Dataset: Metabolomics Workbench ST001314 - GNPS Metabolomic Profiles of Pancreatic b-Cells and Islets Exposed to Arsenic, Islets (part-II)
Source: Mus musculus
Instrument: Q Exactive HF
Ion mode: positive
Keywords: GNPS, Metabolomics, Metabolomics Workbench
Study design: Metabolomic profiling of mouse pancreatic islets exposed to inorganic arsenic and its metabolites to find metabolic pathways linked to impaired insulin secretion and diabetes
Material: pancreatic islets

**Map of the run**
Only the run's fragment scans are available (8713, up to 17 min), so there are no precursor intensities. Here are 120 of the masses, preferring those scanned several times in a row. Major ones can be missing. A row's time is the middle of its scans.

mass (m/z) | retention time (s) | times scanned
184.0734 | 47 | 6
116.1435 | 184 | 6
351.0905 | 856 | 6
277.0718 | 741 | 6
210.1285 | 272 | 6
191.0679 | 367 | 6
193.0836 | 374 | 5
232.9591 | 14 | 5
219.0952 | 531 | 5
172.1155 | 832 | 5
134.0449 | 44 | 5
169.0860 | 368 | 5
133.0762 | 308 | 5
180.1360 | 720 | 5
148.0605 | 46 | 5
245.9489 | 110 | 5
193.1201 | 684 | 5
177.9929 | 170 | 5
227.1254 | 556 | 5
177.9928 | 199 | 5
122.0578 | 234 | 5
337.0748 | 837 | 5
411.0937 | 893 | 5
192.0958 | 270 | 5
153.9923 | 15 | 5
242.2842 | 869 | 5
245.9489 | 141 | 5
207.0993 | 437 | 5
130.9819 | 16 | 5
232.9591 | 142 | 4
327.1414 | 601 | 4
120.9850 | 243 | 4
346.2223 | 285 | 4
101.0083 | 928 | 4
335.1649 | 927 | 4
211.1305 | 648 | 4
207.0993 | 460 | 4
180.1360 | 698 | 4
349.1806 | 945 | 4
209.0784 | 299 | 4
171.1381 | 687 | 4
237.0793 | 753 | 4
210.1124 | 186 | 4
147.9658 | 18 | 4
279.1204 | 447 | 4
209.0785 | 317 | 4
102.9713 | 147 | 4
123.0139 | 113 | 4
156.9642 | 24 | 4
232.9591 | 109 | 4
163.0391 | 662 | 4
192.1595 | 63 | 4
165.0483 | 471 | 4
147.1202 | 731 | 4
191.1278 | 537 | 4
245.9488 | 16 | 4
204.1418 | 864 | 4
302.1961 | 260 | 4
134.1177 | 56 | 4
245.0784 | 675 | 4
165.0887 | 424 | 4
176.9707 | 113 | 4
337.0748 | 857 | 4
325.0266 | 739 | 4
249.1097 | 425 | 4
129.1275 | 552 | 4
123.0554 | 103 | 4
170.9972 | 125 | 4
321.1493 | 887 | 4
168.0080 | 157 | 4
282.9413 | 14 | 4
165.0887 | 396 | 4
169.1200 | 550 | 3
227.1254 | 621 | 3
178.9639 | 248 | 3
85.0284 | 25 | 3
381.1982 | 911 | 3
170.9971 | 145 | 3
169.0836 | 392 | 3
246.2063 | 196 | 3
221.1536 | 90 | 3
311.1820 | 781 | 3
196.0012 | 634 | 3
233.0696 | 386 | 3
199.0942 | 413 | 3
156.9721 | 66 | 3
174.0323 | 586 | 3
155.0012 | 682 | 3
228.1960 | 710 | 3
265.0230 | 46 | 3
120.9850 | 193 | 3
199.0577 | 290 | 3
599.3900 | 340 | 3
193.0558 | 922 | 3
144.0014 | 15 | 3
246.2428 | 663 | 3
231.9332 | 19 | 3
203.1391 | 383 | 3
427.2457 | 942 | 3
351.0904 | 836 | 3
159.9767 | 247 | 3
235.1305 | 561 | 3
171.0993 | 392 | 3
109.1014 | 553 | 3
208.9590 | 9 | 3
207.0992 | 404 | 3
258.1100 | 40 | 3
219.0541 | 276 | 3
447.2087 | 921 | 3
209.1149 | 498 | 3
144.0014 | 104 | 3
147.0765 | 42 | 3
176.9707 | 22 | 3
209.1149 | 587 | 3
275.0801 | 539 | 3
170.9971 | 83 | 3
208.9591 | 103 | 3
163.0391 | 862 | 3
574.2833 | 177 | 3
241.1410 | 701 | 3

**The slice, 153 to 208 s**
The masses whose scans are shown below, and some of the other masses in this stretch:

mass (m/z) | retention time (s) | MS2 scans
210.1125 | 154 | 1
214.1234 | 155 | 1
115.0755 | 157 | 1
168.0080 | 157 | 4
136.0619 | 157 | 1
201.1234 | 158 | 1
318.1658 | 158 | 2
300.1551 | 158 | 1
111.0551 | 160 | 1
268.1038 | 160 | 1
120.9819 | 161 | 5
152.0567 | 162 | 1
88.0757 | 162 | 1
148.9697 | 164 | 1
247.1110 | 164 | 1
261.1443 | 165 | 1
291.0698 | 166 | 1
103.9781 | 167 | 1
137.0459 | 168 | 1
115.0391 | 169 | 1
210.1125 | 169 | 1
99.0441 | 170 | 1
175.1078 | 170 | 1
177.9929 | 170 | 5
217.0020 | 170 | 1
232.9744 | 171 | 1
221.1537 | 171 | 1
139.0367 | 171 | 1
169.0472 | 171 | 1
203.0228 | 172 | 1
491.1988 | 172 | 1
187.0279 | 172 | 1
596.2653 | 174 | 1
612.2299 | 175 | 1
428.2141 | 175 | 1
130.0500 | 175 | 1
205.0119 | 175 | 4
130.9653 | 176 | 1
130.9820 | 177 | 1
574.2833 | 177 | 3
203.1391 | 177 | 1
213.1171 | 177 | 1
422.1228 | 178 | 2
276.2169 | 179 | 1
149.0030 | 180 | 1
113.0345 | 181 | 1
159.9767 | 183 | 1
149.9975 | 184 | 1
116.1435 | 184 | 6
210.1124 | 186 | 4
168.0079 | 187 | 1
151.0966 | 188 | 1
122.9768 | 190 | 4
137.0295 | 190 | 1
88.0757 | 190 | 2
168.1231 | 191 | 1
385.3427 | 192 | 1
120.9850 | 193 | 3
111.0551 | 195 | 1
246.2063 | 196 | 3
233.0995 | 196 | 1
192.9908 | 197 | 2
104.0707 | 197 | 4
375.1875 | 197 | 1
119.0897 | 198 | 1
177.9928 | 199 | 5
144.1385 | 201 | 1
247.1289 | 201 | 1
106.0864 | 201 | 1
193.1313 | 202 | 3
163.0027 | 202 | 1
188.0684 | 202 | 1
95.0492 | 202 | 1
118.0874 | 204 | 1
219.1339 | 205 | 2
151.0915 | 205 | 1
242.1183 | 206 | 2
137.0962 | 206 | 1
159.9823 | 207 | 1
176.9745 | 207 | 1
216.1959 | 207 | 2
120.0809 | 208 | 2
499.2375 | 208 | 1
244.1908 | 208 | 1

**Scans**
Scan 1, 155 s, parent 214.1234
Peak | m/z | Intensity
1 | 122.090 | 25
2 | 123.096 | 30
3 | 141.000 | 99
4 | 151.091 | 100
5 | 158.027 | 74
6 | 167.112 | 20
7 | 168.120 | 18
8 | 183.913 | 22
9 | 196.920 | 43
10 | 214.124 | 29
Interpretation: No confident match or formula.

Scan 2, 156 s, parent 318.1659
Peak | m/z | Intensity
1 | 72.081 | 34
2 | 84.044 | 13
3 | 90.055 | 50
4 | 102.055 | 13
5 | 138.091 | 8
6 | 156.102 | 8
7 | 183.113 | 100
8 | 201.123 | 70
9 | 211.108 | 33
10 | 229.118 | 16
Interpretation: Tentatively Glu-Val-Ala, CC(NC(=O)C(NC(=O)C(N)CCC(=O)O)C(C)C)C(=O)O or a related isomer (C13H23N3O6, [M+H]+). Estimated probability 0.51.
Peak assignments:
- 229.118 = C10H17N2O4+ (C3H7NO2 lost)
- 211.108 = C10H15N2O3+
- 201.123 = C9H17N2O3+
- 183.113 = C9H15N2O2+
- 156.102 = C8H14NO2+
- 138.091 = C8H12NO+
- 102.055 = C4H8NO2+
- 90.055 = C3H8NO2+
- 84.044 = C4H6NO+
- 72.081 = C4H10N+
Ranked candidates for C13H23N3O6 [M+H]+:
- Glu-Val-Ala, CC(NC(=O)C(NC(=O)C(N)CCC(=O)O)C(C)C)C(=O)O 0.24
- none of these 0.76

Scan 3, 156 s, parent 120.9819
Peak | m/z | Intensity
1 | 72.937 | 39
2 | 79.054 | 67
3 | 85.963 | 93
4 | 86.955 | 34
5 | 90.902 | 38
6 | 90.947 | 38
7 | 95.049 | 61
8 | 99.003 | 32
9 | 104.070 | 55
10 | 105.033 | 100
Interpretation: No confident match or formula.

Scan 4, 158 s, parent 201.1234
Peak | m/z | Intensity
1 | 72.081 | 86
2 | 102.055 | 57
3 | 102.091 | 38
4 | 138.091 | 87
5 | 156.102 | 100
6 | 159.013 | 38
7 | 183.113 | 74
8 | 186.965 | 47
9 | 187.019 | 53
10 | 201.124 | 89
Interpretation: Composition C9H17N2O3+; not identified further. Estimated probability 0.99.
Peak assignments:
- 201.124 = C9H17N2O3+ (precursor)
- 183.113 = C9H15N2O2+ (H2O lost)
- 156.102 = C8H14NO2+ (CH3NO lost)
- 138.091 = C8H12NO+ (CH5NO2 lost)
- 102.091 = C5H12NO+ (C4H5NO2 lost)
- 102.055 = C4H8NO2+ (C5H9NO lost)
- 72.081 = C4H10N+

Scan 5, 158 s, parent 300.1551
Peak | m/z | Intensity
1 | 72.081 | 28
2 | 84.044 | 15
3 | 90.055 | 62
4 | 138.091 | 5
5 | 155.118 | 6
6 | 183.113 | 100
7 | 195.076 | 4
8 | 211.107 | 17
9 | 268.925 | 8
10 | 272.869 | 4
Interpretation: Elutes with scan 2, and together they fit one molecule, C13H23N3O6, as [M+H]+ there and [M+H-H2O]+ here. So this ion is probably C13H22N3O5+.
Peak assignments:
- 211.107 = C10H15N2O3+ (C3H7NO2 lost)
- 195.076 = C9H11N2O3+
- 183.113 = C9H15N2O2+
- 155.118 = C8H15N2O+
- 138.091 = C8H12NO+
- 90.055 = C3H8NO2+
- 84.044 = C4H6NO+
- 72.081 = C4H10N+
Ranked candidates for C13H21N3O5 [M+H]+:
- CC(NC(=O)C(NC(=O)C1CCC(=O)N1)C(C)C)C(=O)O (in silico) 0.12
- COC(=O)CNC(=O)C(NC(=O)C1CCC(=O)N1)C(C)C (in silico) 0.05
- none of these 0.83

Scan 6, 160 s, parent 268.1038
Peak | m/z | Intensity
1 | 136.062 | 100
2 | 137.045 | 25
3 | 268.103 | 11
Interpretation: Likely Adenosine, Nc1ncnc2c1ncn2C1OC(CO)C(O)C1O (C10H13N5O4, [M+H]+). Estimated probability 0.76.
Peak assignments:
- 268.103 = C10H14N5O4+ (precursor)
- 137.045 = C5H5N4O+
- 136.062 = C5H6N5+ protonated adenine
Ranked candidates for C10H13N5O4 [M+H]+:
- Adenosine, Nc1ncnc2c1ncn2C1OC(CO)C(O)C1O 0.76
- none of these 0.24

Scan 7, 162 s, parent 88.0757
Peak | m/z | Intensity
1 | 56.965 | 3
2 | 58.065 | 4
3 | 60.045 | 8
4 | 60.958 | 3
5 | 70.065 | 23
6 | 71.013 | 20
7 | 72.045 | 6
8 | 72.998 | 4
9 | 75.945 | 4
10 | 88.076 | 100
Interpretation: Likely formula C4H9NO ([M+H]+, ion C4H10NO+). Estimated probability 0.97.
Peak assignments:
- 88.076 = C4H10NO+ (precursor)
- 72.045 = C3H6NO+ (CH4 lost)
- 70.065 = C4H8N+ (H2O lost)
- 60.045 = C2H6NO+ (C2H4 lost)
- 58.065 = C3H8N+ (CH2O lost)
Ranked candidates for C4H9NO [M+H]+:
- Dimethylacetamide, CC(=O)N(C)C 0.31
- Isobutyramide, CC(C)C(N)=O 0.06
- none of these 0.63

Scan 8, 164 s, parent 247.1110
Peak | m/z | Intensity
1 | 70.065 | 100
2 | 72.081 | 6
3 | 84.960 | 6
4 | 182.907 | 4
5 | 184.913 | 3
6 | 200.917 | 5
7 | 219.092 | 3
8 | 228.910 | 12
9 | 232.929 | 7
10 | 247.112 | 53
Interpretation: Likely formula C10H18N2O3S ([M+H]+, ion C10H19N2O3S+). Estimated probability 0.87. Class: Carboxylic acids and derivatives.
Peak assignments:
- 247.112 = C10H19N2O3S+ (precursor)
- 72.081 = C4H10N+
- 70.065 = C4H8N+
Ranked candidates for C10H18N2O3S [M+H]+:
- Prolyl-Methionine, CSCCC(NC(=O)C1CCCN1)C(=O)O 0.21
- none of these 0.79

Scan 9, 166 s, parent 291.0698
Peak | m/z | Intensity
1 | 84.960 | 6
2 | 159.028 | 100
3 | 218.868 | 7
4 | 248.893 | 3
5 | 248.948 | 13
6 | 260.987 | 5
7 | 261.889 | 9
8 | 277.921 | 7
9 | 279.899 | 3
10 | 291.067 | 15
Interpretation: Tentative composition C10H12N4NaO5+. This spectrum alone may not be enough to confirm it. Estimated probability 0.65.
Peak assignments:
- 291.067 = C10H12N4NaO5+ (precursor)
- 159.028 = C5H4N4NaO+
Ranked candidates for C10H12N4O5 [M+Na]+:
- Inosine, O=c1nc[nH]c2c1ncn2C1OC(CO)C(O)C1O 0.43
- none of these 0.57

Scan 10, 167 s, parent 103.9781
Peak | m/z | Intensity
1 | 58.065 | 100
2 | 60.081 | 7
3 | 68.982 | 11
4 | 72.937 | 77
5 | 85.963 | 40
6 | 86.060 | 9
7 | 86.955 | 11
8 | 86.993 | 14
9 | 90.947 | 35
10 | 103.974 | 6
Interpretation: Not annotated.

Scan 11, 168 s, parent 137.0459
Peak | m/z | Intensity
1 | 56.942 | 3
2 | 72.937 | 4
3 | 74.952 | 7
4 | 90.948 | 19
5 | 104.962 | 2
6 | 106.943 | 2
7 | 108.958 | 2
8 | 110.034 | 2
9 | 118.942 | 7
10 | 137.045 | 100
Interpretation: Tentative composition C5H5N4O+.

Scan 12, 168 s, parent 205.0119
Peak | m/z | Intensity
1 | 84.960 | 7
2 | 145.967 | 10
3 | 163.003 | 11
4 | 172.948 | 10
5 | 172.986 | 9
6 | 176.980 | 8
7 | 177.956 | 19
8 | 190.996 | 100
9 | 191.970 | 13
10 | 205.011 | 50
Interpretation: Likely inorganic or metal-containing ion. Estimated probability 0.80.

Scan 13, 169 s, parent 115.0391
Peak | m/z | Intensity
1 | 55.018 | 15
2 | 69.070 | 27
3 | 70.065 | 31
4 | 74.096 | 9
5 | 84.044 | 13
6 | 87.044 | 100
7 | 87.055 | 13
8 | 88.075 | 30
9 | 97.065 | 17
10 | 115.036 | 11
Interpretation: Neutral losses: CO to 87.044, C2H4O2 to 55.018.

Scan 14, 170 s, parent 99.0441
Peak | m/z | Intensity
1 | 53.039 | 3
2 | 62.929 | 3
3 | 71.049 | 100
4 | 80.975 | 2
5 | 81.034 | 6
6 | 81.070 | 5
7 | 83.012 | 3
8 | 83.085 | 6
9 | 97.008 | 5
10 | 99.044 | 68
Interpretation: Composition C5H7O2+; not identified further. Estimated probability 1.00.
Peak assignments:
- 99.044 = C5H7O2+ (precursor)
- 81.034 = C5H5O+ (H2O lost)
- 71.049 = C4H7O+ (CO lost)

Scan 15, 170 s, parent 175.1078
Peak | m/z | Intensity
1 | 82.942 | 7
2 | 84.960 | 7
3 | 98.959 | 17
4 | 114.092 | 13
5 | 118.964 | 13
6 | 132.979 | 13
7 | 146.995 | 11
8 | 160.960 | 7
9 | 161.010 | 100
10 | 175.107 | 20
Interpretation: Unassigned.

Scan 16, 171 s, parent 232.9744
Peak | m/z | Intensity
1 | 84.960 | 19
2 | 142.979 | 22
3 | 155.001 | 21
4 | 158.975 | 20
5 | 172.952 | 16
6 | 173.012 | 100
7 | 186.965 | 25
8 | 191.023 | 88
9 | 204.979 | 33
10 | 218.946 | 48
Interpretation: Likely inorganic or metal-containing ion. Estimated probability 0.65.

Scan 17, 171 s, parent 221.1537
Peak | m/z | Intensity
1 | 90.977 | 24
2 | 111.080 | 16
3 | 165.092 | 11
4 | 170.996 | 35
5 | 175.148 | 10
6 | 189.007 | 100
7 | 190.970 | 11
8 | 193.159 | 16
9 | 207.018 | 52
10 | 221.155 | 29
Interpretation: Tentative composition C14H21O2+. This spectrum alone may not be enough to confirm it. Some main peaks are unassigned, so the spectrum may be mixed.

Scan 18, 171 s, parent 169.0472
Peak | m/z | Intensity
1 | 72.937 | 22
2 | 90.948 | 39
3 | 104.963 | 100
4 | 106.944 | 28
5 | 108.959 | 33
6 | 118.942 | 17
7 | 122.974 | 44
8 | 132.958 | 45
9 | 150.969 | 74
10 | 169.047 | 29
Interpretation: Likely inorganic or metal-containing ion. Estimated probability 0.80.

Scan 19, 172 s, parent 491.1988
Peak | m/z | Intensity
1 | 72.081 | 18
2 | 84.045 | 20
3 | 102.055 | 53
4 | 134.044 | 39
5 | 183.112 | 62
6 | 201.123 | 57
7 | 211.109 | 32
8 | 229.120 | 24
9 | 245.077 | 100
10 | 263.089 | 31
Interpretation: Likely formula C19H30N4O11 ([M+H]+, ion C19H31N4O11+). Estimated probability 1.00. Class: Polypeptides.
Peak assignments:
- 263.089 = C12H13N3O4+•
- 245.077 = C9H13N2O6+
- 229.120 = C13H15N3O+•
- 201.123 = C9H17N2O3+
- 183.112 = C9H15N2O2+
- 134.044 = C4H8NO4+
- 102.055 = C4H8NO2+
- 84.045 = C4H6NO+
- 72.081 = C4H10N+
Ranked candidates for C19H30N4O11 [M+H]+:
- CC(C)C(NC(=O)C(N)CCC(=O)O)C(=O)NC(CCC(=O)O)C(=O)NC(CC(=O)O)C(=O)O (in silico) 0.18
- none of these 0.82

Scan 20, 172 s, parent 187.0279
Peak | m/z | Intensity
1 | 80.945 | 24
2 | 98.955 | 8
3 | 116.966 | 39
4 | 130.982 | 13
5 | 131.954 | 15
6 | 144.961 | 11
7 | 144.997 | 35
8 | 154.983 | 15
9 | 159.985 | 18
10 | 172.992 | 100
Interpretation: Likely inorganic or metal-containing ion. Estimated probability 0.80.

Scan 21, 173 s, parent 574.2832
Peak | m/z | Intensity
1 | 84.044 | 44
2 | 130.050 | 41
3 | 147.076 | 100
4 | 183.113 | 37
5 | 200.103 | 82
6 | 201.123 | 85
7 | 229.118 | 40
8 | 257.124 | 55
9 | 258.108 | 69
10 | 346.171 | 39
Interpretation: Likely formula C23H39N7O10 ([M+H]+, ion C23H40N7O10+). Estimated probability 1.00.
Peak assignments:
- 258.108 = C10H16N3O5+
- 229.118 = C10H17N2O4+
- 201.123 = C9H17N2O3+
- 200.103 = C8H14N3O3+
- 183.113 = C9H15N2O2+
- 147.076 = C5H11N2O3+
- 130.050 = C5H8NO3+
- 84.044 = C4H6NO+
Ranked candidates for C23H39N7O10 [M+H]+:
- CC(NC(=O)C(NC(=O)C(N)CCC(=O)O)C(C)C)C(=O)NC(CCC(N)=O)C(=O)NC(CCC(N)=O)C(=O)O (in silico) 0.18
- none of these 0.82

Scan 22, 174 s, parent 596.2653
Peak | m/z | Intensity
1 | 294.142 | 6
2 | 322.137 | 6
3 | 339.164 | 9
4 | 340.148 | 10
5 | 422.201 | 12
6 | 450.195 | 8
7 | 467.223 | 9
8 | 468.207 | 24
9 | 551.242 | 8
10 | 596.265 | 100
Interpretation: Appears at about the same time as scan 21, and the two masses fit one molecule, C23H39N7O10, as [M+H]+ there and [M+Na]+ here. So this ion is probably C23H39N7NaO10+.
Peak assignments:
- 596.265 = C23H39N7NaO10+ (precursor)
- 551.242 = C22H36N6NaO9+ (CH3NO lost)
- 468.207 = C18H31N5NaO8+
- 467.223 = C18H32N6NaO7+
- 322.137 = C13H21N3NaO5+
- 294.142 = C12H21N3NaO4+

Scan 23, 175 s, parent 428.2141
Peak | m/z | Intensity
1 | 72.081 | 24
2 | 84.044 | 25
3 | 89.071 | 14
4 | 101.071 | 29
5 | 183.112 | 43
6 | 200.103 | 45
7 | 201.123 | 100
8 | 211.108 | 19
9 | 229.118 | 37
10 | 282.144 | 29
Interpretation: Composition C18H30N5O7+; not identified further. Estimated probability 0.94.
Peak assignments:
- 282.144 = C13H20N3O4+
- 229.118 = C10H17N2O4+
- 211.108 = C10H15N2O3+
- 201.123 = C9H17N2O3+
- 200.103 = C8H14N3O3+
- 183.112 = C9H15N2O2+
- 101.071 = C4H9N2O+
- 89.071 = C3H9N2O+
- 84.044 = C4H6NO+
- 72.081 = C4H10N+

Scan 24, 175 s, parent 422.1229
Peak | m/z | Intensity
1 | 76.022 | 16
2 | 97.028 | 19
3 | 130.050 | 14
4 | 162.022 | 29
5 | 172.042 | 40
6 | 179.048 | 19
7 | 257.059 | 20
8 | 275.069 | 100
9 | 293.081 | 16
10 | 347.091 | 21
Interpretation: Likely formula C15H23N3O9S ([M+H]+, ion C15H24N3O9S+). Estimated probability 0.97. Class: Carboxylic acids and derivatives.
Peak assignments:
- 347.091 = C13H19N2O7S+ (C2H5NO2 lost)
- 275.069 = C10H15N2O5S+
- 257.059 = C10H13N2O4S+
- 179.048 = C5H11N2O3S+
- 172.042 = C7H10NO2S+
- 162.022 = C5H8NO3S+
- 130.050 = C5H8NO3+
- 97.028 = C5H5O2+
- 76.022 = C2H6NS+

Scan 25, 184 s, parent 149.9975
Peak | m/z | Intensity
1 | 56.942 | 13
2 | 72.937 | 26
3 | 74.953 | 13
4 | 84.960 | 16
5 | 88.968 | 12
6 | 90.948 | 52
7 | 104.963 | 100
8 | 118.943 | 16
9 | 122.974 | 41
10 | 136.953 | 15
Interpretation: Likely inorganic or metal-containing ion. Estimated probability 0.80.

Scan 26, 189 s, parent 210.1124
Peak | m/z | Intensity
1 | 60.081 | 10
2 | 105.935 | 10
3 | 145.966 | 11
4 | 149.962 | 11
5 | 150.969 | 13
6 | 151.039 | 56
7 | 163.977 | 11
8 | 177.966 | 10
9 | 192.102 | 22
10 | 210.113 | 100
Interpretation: Tentative composition C11H16NO3+.

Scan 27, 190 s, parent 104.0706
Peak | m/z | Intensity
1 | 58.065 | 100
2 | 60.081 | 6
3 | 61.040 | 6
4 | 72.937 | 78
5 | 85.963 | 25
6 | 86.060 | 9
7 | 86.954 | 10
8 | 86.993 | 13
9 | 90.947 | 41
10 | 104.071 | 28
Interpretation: Likely formula C4H9NO2 ([M+H]+, ion C4H10NO2+).

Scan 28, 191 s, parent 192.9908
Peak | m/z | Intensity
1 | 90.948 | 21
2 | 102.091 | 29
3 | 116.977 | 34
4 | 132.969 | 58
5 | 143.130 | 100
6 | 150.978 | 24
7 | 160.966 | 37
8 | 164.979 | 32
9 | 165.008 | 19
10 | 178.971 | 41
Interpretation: Likely inorganic or metal-containing ion. Estimated probability 0.80.

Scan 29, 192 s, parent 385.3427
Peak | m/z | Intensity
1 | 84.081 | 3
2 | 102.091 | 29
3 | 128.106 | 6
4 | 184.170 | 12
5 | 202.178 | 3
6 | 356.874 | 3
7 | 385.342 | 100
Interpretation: Likely formula C22H44N2O3 ([M+H]+, ion C22H45N2O3+). Estimated probability 0.96.
Peak assignments:
- 385.342 = C22H45N2O3+ (precursor)
- 184.170 = C11H22NO+
- 128.106 = C7H14NO+
- 102.091 = C5H12NO+
- 84.081 = C5H10N+

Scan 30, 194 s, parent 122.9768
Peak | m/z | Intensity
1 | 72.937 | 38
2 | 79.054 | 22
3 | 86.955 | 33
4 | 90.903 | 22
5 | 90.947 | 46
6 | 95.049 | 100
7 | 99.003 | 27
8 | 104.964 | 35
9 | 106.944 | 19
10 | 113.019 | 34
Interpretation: Neutral losses: 2 H2O to 86.955.

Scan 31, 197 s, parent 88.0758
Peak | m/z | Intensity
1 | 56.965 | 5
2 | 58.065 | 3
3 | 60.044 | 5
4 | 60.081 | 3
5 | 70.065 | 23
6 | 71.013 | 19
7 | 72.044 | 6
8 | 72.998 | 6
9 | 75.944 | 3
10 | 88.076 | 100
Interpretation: Likely formula C4H9NO ([M+H]+, ion C4H10NO+). Estimated probability 0.99.
Peak assignments:
- 88.076 = C4H10NO+ (precursor)
- 72.044 = C3H6NO+ (CH4 lost)
- 70.065 = C4H8N+ (H2O lost)
- 60.081 = C3H10N+ (CO lost)
- 60.044 = C2H6NO+ (C2H4 lost)
- 58.065 = C3H8N+ (CH2O lost)
Ranked candidates for C4H9NO [M+H]+:
- Dimethylacetamide, CC(=O)N(C)C 0.31
- Isobutyramide, CC(C)C(N)=O 0.06
- none of these 0.63

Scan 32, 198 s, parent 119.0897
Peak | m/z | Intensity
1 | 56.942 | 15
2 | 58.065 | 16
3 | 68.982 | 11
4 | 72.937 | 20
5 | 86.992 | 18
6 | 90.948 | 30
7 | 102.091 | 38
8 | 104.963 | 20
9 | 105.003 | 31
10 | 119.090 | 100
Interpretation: No annotation.

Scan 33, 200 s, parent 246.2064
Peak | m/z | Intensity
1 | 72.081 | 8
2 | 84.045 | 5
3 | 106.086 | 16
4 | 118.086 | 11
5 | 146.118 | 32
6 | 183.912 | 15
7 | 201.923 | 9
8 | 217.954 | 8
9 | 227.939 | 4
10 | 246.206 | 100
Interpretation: Likely formula C13H27NO3 ([M+H]+, ion C13H28NO3+). Estimated probability 0.94.
Peak assignments:
- 246.206 = C13H28NO3+ (precursor)
- 146.118 = C7H16NO2+
- 118.086 = C5H12NO2+
- 106.086 = C4H12NO2+
- 84.045 = C4H6NO+
- 72.081 = C4H10N+
Ranked candidates for C13H27NO3 [M+H]+:
- CC(C)(O)CON1C(C)(C)CC(O)CC1(C)C 0.18
- CC1(C)CC(O)CC(C)(C)N1CCOCCO (in silico) 0.11
- CC1(C)CC(O)CC(C)(C)N1C(C)(O)CCO 0.05
- none of these 0.66

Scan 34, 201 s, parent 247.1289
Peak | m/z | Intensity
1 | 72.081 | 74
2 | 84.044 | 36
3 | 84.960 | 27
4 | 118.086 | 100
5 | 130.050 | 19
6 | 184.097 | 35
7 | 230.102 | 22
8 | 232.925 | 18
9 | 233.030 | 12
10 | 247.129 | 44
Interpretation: [M+H]+ of C10H18N2O5; best candidate, uncertain: gamma-glutamylvaline, CC(C)C(NC(=O)CCC(N)C(=O)O)C(=O)O. Estimated probability 0.66. Class: Carboxylic acids and derivatives.
Peak assignments:
- 247.129 = C10H19N2O5+ (precursor)
- 230.102 = C10H16NO5+ (NH3 lost)
- 184.097 = C9H14NO3+ (CH5NO2 lost)
- 130.050 = C5H8NO3+
- 118.086 = C5H12NO2+
- 84.044 = C4H6NO+
- 72.081 = C4H10N+
Ranked candidates for C10H18N2O5 [M+H]+:
- gamma-glutamylvaline, CC(C)C(NC(=O)CCC(N)C(=O)O)C(=O)O 0.66
- 2-amino-5-[[(1S)-1-carboxybutyl]amino]-5-oxopentanoic acid, CCCC(NC(=O)CCC(N)C(=O)O)C(=O)O 0.04
- none of these 0.30

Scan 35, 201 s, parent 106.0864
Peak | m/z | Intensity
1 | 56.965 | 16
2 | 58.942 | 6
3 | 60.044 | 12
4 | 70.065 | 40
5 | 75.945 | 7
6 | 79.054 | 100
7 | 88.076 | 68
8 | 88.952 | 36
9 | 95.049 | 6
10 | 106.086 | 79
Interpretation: Composition C4H12NO2+; not identified further.

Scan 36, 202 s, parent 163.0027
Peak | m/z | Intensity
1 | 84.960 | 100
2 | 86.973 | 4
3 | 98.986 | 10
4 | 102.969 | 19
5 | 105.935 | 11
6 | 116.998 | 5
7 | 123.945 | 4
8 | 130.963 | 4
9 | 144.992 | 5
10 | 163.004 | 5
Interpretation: Likely inorganic or metal-containing ion. Estimated probability 0.80.

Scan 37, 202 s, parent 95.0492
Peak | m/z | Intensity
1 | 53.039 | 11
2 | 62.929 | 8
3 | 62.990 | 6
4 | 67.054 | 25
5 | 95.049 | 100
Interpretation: Likely formula C6H6O ([M+H]+, ion C6H7O+). Estimated probability 0.70.
Peak assignments:
- 95.049 = C6H7O+ (precursor)
- 67.054 = C5H7+ (CO lost)
- 53.039 = C4H5+ (C2H2O lost)
Ranked candidates for C6H6O [M+H]+:
- Phenol, Oc1ccccc1 0.26
- bicyclo[2.2.0]hex-5-en-2-one, O=C1CC2C=CC12 0.09
- tricyclo[3.1.0.02,6]hexan-3-one, O=C1CC2C3C1C23 0.06
- none of these 0.59

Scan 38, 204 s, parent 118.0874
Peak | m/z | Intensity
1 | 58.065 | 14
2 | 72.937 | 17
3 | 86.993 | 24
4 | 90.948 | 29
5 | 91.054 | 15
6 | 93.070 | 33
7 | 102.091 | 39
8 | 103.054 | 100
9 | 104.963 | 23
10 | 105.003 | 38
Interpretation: Neutral losses: C2H4O2 to 58.065.

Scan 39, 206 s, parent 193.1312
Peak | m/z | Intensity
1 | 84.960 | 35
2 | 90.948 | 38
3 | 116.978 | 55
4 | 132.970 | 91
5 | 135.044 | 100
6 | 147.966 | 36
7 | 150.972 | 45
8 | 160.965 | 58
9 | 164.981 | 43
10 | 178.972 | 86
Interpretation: Likely inorganic or metal-containing ion. A better scan would help confirm this. Estimated probability 0.78.

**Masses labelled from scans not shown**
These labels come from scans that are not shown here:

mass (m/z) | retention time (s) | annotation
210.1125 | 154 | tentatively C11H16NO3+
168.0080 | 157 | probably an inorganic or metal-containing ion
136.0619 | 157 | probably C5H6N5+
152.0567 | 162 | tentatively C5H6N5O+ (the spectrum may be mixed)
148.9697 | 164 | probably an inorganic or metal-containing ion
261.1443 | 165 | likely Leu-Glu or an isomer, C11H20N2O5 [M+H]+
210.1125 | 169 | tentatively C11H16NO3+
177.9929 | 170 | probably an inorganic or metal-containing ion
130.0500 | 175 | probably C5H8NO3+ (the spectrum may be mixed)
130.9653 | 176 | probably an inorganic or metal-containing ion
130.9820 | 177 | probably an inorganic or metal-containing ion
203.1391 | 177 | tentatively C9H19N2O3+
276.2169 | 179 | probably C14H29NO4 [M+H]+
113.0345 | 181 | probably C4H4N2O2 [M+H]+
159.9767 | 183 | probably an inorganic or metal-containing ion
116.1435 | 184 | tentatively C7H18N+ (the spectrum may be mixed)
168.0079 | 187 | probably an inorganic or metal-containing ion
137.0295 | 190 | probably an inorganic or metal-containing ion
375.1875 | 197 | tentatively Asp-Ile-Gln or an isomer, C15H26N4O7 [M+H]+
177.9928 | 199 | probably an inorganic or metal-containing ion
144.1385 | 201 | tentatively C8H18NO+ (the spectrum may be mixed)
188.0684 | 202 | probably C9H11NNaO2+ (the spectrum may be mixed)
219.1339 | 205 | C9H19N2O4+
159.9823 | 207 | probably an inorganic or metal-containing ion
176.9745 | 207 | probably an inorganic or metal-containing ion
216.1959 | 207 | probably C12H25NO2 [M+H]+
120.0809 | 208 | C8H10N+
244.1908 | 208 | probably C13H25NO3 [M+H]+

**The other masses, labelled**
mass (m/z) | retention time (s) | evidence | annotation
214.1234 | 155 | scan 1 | unassigned
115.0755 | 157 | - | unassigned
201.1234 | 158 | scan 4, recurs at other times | C9H17N2O3+ (perhaps background, or a peak's tail)
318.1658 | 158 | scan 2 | tentatively Glu-Val-Ala or an isomer, C13H23N3O6 [M+H]+
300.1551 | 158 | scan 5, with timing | probably [M+H-H2O]+ of the molecule that gives 318.1658 (tentatively Glu-Val-Ala or an isomer)
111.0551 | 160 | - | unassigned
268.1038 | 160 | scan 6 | likely Adenosine, C10H13N5O4 [M+H]+
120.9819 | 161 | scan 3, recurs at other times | unassigned (perhaps background, or a peak's tail)
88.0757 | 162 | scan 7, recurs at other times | probably C4H9NO [M+H]+ (perhaps background, or a peak's tail)
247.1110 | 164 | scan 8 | probably C10H18N2O3S [M+H]+
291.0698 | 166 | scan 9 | tentatively C10H12N4NaO5+
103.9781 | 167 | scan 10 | unassigned
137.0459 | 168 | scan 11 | tentatively C5H5N4O+
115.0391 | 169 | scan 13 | unassigned
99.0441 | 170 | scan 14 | C5H7O2+
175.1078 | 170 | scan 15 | unassigned
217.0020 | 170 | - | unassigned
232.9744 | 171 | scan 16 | probably an inorganic or metal-containing ion
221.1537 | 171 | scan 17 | tentatively C14H21O2+ (the spectrum may be mixed)
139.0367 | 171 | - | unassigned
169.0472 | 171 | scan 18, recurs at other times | probably an inorganic or metal-containing ion (perhaps background, or a peak's tail)
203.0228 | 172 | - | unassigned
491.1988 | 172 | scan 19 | probably C19H30N4O11 [M+H]+
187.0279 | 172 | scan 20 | probably an inorganic or metal-containing ion
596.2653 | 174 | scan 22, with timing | probably [M+Na]+ of the molecule that gives 574.2833 (C23H39N7O10)
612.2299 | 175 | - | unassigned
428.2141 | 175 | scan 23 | C18H30N5O7+
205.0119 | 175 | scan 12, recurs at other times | probably an inorganic or metal-containing ion (perhaps background, or a peak's tail)
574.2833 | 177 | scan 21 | probably C23H39N7O10 [M+H]+
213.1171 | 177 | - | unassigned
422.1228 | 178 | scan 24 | probably C15H23N3O9S [M+H]+
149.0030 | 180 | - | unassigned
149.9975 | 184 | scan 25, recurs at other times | probably an inorganic or metal-containing ion (perhaps background, or a peak's tail)
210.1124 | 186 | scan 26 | tentatively C11H16NO3+
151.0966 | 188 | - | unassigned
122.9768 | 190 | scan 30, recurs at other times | unassigned (perhaps background, or a peak's tail)
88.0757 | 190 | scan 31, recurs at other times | probably C4H9NO [M+H]+ (perhaps background, or a peak's tail)
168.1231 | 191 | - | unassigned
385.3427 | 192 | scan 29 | probably C22H44N2O3 [M+H]+
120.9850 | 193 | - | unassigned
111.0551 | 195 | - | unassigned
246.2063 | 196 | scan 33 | probably C13H27NO3 [M+H]+
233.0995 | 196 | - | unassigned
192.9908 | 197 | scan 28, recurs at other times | probably an inorganic or metal-containing ion (perhaps background, or a peak's tail)
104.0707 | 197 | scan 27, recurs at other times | probably C4H9NO2 [M+H]+ (perhaps background, or a peak's tail)
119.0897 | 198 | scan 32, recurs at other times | unassigned (perhaps background, or a peak's tail)
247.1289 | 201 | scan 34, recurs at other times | tentatively gamma-glutamylvaline, C10H18N2O5 [M+H]+ (perhaps background, or a peak's tail)
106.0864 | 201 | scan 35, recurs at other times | probably C4H12NO2+ (perhaps background, or a peak's tail)
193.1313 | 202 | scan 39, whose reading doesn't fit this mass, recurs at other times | unassigned (perhaps background, or a peak's tail)
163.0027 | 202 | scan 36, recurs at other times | probably an inorganic or metal-containing ion (perhaps background, or a peak's tail)
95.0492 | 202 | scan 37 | probably C6H6O [M+H]+
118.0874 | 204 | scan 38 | unassigned
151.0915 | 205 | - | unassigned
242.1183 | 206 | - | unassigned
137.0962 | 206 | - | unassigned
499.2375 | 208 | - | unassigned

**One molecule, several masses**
- At 158 s, 2 masses probably come from one molecule, tentatively Glu-Val-Ala or an isomer (C13H23N3O6): 318.1658 [M+H]+ and 300.1551 [M+H-H2O]+.
- At 177 s, 2 masses probably come from one molecule, C23H39N7O10: 574.2833 [M+H]+ and 596.2653 [M+Na]+.